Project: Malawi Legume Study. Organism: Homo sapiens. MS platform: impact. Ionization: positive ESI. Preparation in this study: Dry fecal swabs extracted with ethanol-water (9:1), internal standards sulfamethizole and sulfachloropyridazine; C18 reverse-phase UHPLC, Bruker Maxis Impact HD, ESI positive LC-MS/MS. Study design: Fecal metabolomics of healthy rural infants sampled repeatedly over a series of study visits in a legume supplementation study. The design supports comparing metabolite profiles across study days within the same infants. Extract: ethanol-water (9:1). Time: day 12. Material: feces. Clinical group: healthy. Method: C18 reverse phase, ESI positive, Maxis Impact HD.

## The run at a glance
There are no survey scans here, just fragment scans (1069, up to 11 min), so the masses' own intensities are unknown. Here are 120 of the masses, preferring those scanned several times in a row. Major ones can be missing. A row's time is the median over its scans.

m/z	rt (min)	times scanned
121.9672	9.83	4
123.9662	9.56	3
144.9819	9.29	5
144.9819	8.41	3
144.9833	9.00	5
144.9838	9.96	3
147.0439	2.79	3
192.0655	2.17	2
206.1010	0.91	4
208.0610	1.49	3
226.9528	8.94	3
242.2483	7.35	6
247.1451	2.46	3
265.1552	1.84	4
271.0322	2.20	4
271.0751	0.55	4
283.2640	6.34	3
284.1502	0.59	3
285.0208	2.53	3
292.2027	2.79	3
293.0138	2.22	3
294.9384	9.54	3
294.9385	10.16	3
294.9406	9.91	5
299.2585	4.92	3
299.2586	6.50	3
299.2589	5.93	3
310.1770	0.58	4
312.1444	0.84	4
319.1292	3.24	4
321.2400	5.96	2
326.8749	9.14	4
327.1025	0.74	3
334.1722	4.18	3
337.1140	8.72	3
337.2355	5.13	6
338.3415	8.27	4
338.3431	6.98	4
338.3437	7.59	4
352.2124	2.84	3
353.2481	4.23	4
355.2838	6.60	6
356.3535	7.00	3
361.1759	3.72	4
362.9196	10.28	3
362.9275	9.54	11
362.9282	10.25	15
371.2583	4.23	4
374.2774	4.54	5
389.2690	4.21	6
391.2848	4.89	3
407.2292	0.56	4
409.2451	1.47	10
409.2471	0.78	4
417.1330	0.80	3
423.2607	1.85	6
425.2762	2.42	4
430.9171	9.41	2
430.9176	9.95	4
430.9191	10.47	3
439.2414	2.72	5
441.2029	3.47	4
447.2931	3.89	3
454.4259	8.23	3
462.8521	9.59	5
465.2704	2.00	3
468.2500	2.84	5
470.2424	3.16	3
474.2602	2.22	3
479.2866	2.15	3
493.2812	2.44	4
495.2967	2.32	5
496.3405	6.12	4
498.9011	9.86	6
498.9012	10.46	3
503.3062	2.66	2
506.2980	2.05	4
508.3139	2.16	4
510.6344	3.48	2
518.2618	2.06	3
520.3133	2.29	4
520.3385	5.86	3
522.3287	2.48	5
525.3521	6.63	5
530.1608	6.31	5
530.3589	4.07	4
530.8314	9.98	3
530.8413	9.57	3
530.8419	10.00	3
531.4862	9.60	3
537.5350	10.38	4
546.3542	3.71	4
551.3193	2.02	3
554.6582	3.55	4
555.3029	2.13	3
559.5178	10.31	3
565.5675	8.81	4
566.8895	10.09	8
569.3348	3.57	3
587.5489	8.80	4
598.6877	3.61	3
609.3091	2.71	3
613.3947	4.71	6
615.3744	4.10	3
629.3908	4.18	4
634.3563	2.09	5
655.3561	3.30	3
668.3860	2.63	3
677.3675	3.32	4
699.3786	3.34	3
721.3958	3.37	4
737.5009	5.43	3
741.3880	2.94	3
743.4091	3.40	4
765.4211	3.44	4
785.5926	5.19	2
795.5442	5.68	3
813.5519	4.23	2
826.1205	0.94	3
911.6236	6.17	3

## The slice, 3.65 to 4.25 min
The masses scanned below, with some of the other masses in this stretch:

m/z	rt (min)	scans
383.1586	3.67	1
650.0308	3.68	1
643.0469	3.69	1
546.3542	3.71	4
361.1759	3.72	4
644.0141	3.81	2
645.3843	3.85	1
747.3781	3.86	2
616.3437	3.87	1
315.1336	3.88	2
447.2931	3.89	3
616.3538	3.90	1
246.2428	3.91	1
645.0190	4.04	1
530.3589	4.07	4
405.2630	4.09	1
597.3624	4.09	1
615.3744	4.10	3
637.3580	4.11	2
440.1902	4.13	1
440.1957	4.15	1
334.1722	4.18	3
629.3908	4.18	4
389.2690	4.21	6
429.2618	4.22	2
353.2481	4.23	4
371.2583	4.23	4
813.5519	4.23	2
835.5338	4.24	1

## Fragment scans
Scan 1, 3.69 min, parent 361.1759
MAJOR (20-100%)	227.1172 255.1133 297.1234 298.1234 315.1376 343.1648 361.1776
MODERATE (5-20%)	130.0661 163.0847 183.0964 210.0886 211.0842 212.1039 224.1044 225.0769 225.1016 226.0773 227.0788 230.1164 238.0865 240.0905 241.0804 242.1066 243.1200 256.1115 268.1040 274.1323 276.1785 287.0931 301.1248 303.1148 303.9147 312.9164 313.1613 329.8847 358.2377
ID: Best ion formula, uncertain: C19H25N2O5+. Confidence 0.56.
Peak formulas, by exact mass:
- 130.0661: C9H8N+
- 183.0964: C5H15N2O5+
- 225.0769: C11H13O5+
- 225.1016: C14H13N2O+
- 227.1172: C14H15N2O+
- 230.1164: C14H16NO2+
- 241.0804: C10H13N2O5+
- 255.1133: C15H15N2O2+
- 287.0931: C16H15O5+ (C3H10N2 lost)
- 297.1234: C17H17N2O3+
- 343.1648: C19H23N2O4+ (H2O lost)
- 361.1776: C19H25N2O5+ (precursor)
Candidates for C19H24N2O5 [M+H]+, with the chance of each:
- CCOC(=O)C(=NO)C1=NC2(CCCC2)Cc2cc(OC)c(OC)cc21: 0.39
- CCOC(=O)c1cnc2c(OC)cccc2c1NCCCCCC(=O)O: 0.03
- not listed: 0.58

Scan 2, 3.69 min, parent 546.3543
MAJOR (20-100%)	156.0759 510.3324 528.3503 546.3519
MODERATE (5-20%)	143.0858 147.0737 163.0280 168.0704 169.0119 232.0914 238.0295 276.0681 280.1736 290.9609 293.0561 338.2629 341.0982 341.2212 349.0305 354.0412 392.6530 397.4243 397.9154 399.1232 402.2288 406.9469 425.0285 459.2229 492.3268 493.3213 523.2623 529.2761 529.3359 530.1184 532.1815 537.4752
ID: Best ion formula, uncertain: C30H48N3O6+.

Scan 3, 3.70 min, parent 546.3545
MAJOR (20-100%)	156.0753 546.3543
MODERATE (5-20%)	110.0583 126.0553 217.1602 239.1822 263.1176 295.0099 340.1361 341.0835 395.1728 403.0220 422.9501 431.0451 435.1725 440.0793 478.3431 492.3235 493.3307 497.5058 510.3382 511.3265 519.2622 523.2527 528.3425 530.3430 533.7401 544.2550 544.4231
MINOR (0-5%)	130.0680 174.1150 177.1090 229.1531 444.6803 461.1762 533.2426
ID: Best ion formula, uncertain: C30H48N3O6+.

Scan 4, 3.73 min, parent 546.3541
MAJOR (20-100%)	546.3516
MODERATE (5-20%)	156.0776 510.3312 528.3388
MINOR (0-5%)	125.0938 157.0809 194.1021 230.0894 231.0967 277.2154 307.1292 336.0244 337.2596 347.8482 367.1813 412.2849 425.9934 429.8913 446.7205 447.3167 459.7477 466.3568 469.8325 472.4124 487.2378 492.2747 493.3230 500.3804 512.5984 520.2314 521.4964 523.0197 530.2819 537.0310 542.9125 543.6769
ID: Composition C30H48N3O6+; not identified further. A better scan would help confirm this.

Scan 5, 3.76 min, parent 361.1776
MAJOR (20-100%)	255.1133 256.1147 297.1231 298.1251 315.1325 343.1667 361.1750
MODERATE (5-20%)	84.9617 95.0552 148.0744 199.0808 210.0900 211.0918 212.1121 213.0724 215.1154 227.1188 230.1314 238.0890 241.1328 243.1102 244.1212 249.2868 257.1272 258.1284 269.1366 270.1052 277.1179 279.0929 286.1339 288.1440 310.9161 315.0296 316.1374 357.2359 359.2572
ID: Likely formula C19H24N2O5 ([M+H]+, ion C19H25N2O5+). Confidence 0.91.
Peak formulas, by exact mass:
- 210.0900: C14H12NO+
- 227.1188: C14H15N2O+
- 241.1328: C15H17N2O+
- 255.1133: C15H15N2O2+
- 257.1272: C15H17N2O2+
- 269.1366: C14H21O5+ (C5H4N2 lost)
- 277.1179: C14H17N2O4+ (C5H8O lost)
- 297.1231: C17H17N2O3+
- 315.1325: C17H19N2O4+ (C2H6O lost)
- 343.1667: C19H23N2O4+ (H2O lost)
- 361.1750: C19H25N2O5+ (precursor)

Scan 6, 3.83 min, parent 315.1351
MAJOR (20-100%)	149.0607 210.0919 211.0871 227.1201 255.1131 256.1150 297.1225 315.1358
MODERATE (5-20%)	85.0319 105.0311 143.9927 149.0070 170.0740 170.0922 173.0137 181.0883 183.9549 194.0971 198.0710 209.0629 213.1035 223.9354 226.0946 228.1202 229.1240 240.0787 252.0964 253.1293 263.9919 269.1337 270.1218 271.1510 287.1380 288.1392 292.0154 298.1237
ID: Likely formula C17H18N2O4 ([M+H]+, ion C17H19N2O4+). Confidence 0.80.
Peak formulas, by exact mass:
- 149.0607: C9H9O2+
- 194.0971: C14H12N+
- 210.0919: C14H12NO+
- 211.0871: C13H11N2O+
- 213.1035: C13H13N2O+
- 255.1131: C15H15N2O2+ (C2H4O2 lost)
- 287.1380: C16H19N2O3+ (CO lost)
- 297.1225: C17H17N2O3+ (H2O lost)
- 315.1358: C17H19N2O4+ (precursor)

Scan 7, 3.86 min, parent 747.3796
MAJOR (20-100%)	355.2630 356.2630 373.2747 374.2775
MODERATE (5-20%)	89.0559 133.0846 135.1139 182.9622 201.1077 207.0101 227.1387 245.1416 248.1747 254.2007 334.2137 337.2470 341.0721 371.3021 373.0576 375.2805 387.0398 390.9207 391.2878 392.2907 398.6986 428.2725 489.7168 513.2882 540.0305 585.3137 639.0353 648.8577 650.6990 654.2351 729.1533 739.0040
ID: Likely formula C36H58O16 ([M+H]+, ion C36H59O16+). Confidence 0.74. Likely class: Steroids and steroid derivatives.
Peak formulas, by exact mass:
- 341.0721: C11H17O12+
- 355.2630: C24H35O2+
- 373.0576: C18H13O9+
- 373.2747: C24H37O3+
- 387.0398: C11H15O15+
- 513.2882: C23H45O12+
- 585.3137: C26H49O14+

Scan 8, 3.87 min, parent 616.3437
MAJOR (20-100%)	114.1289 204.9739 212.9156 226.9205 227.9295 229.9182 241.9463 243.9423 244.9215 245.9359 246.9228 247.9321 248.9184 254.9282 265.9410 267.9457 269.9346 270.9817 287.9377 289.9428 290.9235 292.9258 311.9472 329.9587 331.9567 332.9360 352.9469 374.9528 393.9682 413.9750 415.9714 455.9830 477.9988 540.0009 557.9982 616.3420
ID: Low-mass fragments fit 114.1289 C7H16N+.

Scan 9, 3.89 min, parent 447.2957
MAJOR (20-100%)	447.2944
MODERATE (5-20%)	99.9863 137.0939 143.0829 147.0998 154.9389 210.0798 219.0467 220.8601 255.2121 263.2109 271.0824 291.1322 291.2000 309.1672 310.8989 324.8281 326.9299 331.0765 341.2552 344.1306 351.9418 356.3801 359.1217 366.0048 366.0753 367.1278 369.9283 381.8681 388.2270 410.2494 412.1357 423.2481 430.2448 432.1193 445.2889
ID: Best ion formula, uncertain: C21H44NaO8+. Another ion of the same compound would help confirm this.

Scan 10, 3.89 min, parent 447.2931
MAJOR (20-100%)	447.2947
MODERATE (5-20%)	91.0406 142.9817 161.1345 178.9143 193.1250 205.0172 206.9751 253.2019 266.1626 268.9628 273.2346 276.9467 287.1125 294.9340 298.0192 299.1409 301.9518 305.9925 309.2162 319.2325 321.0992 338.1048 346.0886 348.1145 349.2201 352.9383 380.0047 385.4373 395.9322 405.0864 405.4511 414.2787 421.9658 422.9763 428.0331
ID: Best ion formula, uncertain: C21H44NaO8+. Another ion of the same compound would help confirm this.

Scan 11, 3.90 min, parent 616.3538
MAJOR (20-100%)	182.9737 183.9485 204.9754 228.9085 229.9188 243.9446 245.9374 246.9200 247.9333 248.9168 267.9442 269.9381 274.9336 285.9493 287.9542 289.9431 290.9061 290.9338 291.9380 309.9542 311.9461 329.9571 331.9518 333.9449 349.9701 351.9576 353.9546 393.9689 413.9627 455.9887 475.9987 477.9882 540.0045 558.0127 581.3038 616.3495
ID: Best ion formula, uncertain: C35H46N5O5+. A better scan would help confirm this. Much of the strong signal is not assigned to this ion.

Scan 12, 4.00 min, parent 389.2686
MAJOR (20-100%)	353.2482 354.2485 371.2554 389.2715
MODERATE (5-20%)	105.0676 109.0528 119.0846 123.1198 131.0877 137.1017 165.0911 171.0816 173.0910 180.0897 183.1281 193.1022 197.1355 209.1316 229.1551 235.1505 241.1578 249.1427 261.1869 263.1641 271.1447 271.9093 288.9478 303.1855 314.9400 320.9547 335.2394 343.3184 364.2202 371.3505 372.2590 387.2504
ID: Likely formula C24H36O4 ([M+H]+, ion C24H37O4+). Confidence 0.90.
Peak formulas, by exact mass:
- 119.0846: C9H11+
- 165.0911: C10H13O2+
- 171.0816: C12H11O+
- 193.1022: C15H13+
- 209.1316: C16H17+
- 241.1578: C17H21O+
- 261.1869: C17H25O2+
- 263.1641: C16H23O3+
- 335.2394: C24H31O+ (3 H2O lost)
- 353.2482: C24H33O2+ (2 H2O lost)
- 371.2554: C24H35O3+ (H2O lost)
- 389.2715: C24H37O4+ (precursor)
Candidates for C24H36O4 [M+H]+, with the chance of each:
- 3,12-Diketocholanic acid, CC(CCC(=O)O)C1CCC2C3CCC4CC(=O)CCC4(C)C3CC(=O)C12C: 0.10
- 3beta-Hydroxy-11-oxo-5beta-chol-8-en-24-oic Acid, CC(CCC(=O)O)C1CCC2C3=C(C(=O)CC21C)C1(C)CCC(O)CC1CC3: 0.08
- 3alpha-Hydroxy-15-oxo-5beta-chol-8-en-24-oic Acid, CC(CCC(=O)O)C1CC(=O)C2C3=C(CCC21C)C1(C)CCC(O)CC1CC3: 0.06
- 3beta-Hydroxy-7-oxochol-5-en-24-oic Acid, CC(CCC(=O)O)C1CCC2C3C(=O)C=C4CC(O)CCC4(C)C3CCC12C: 0.04
- not listed: 0.72

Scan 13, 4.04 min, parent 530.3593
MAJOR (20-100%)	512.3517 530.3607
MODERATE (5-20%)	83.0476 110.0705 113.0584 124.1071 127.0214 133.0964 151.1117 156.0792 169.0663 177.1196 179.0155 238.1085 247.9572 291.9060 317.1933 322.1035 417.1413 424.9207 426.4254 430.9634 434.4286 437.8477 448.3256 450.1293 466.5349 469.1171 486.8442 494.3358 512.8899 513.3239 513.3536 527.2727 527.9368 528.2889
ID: Best ion formula, uncertain: C30H48N3O5+.

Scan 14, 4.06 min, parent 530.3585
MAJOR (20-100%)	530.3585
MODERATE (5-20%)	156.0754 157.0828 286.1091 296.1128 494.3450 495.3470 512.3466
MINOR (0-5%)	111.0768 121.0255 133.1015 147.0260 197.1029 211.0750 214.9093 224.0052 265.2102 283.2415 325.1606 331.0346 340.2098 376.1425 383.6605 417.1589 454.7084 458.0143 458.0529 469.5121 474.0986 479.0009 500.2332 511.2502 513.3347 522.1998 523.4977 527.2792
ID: Best ion formula, uncertain: C30H48N3O5+.

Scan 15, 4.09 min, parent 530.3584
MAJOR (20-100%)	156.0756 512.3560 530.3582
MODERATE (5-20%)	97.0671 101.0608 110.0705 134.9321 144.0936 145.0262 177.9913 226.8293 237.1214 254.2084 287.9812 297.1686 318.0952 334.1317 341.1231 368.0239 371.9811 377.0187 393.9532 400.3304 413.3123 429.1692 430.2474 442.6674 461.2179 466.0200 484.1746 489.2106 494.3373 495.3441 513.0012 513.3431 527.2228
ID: [M+H]+ of C30H47N3O5; a weak lead is His-CDCA, CC(CCC(=O)NC(Cc1cnc[nH]1)C(=O)O)C1CCC2C3C(O)CC4CC(O)CCC4(C)C3CCC12C or something close to it.

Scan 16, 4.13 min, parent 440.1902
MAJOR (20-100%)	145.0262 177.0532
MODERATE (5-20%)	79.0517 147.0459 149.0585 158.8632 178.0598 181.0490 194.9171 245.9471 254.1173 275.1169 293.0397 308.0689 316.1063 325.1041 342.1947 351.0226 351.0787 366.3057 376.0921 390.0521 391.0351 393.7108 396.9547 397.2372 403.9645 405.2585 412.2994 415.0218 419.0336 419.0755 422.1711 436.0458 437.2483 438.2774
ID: Best ion formula, uncertain: C21H30NO9+. A better scan would help confirm this.

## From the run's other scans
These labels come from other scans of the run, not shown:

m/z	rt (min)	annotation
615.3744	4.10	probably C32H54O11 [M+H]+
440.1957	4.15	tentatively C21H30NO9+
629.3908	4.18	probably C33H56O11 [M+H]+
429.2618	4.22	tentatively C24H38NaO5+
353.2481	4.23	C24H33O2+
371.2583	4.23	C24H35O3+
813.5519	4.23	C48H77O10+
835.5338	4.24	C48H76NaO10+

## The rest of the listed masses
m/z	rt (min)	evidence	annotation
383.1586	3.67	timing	probably [M+Na]+ of the molecule that gives 361.1759 (C19H24N2O5)
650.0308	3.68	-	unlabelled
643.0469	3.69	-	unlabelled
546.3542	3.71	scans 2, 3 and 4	tentatively C30H48N3O6+
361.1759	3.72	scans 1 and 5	probably C19H24N2O5 [M+H]+
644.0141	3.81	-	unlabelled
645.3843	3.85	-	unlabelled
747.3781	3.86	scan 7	probably C36H58O16 [M+H]+
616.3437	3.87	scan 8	unlabelled
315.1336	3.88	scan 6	probably C17H18N2O4 [M+H]+
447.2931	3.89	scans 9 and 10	tentatively C21H44NaO8+
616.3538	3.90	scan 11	tentatively C35H46N5O5+ (the spectrum may be mixed)
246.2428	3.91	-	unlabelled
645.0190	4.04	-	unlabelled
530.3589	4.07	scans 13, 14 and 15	tentatively His-CDCA or an isomer, C30H47N3O5 [M+H]+
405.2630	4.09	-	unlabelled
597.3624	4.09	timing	probably [M+H-H2O]+ of the molecule that gives 615.3744 (C32H54O11)
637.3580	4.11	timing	probably [M+Na]+ of the molecule that gives 615.3744 (C32H54O11)
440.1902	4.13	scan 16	tentatively C21H30NO9+
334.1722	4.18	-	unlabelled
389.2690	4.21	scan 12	probably C24H36O4 [M+H]+

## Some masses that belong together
- At 3.72 min, 2 masses probably come from one molecule, C19H24N2O5: 361.1759 [M+H]+ and 383.1586 [M+Na]+.
- At 4.10 min, 3 masses probably come from one molecule, C32H54O11: 615.3744 [M+H]+, 637.3580 [M+Na]+ and 597.3624 [M+H-H2O]+.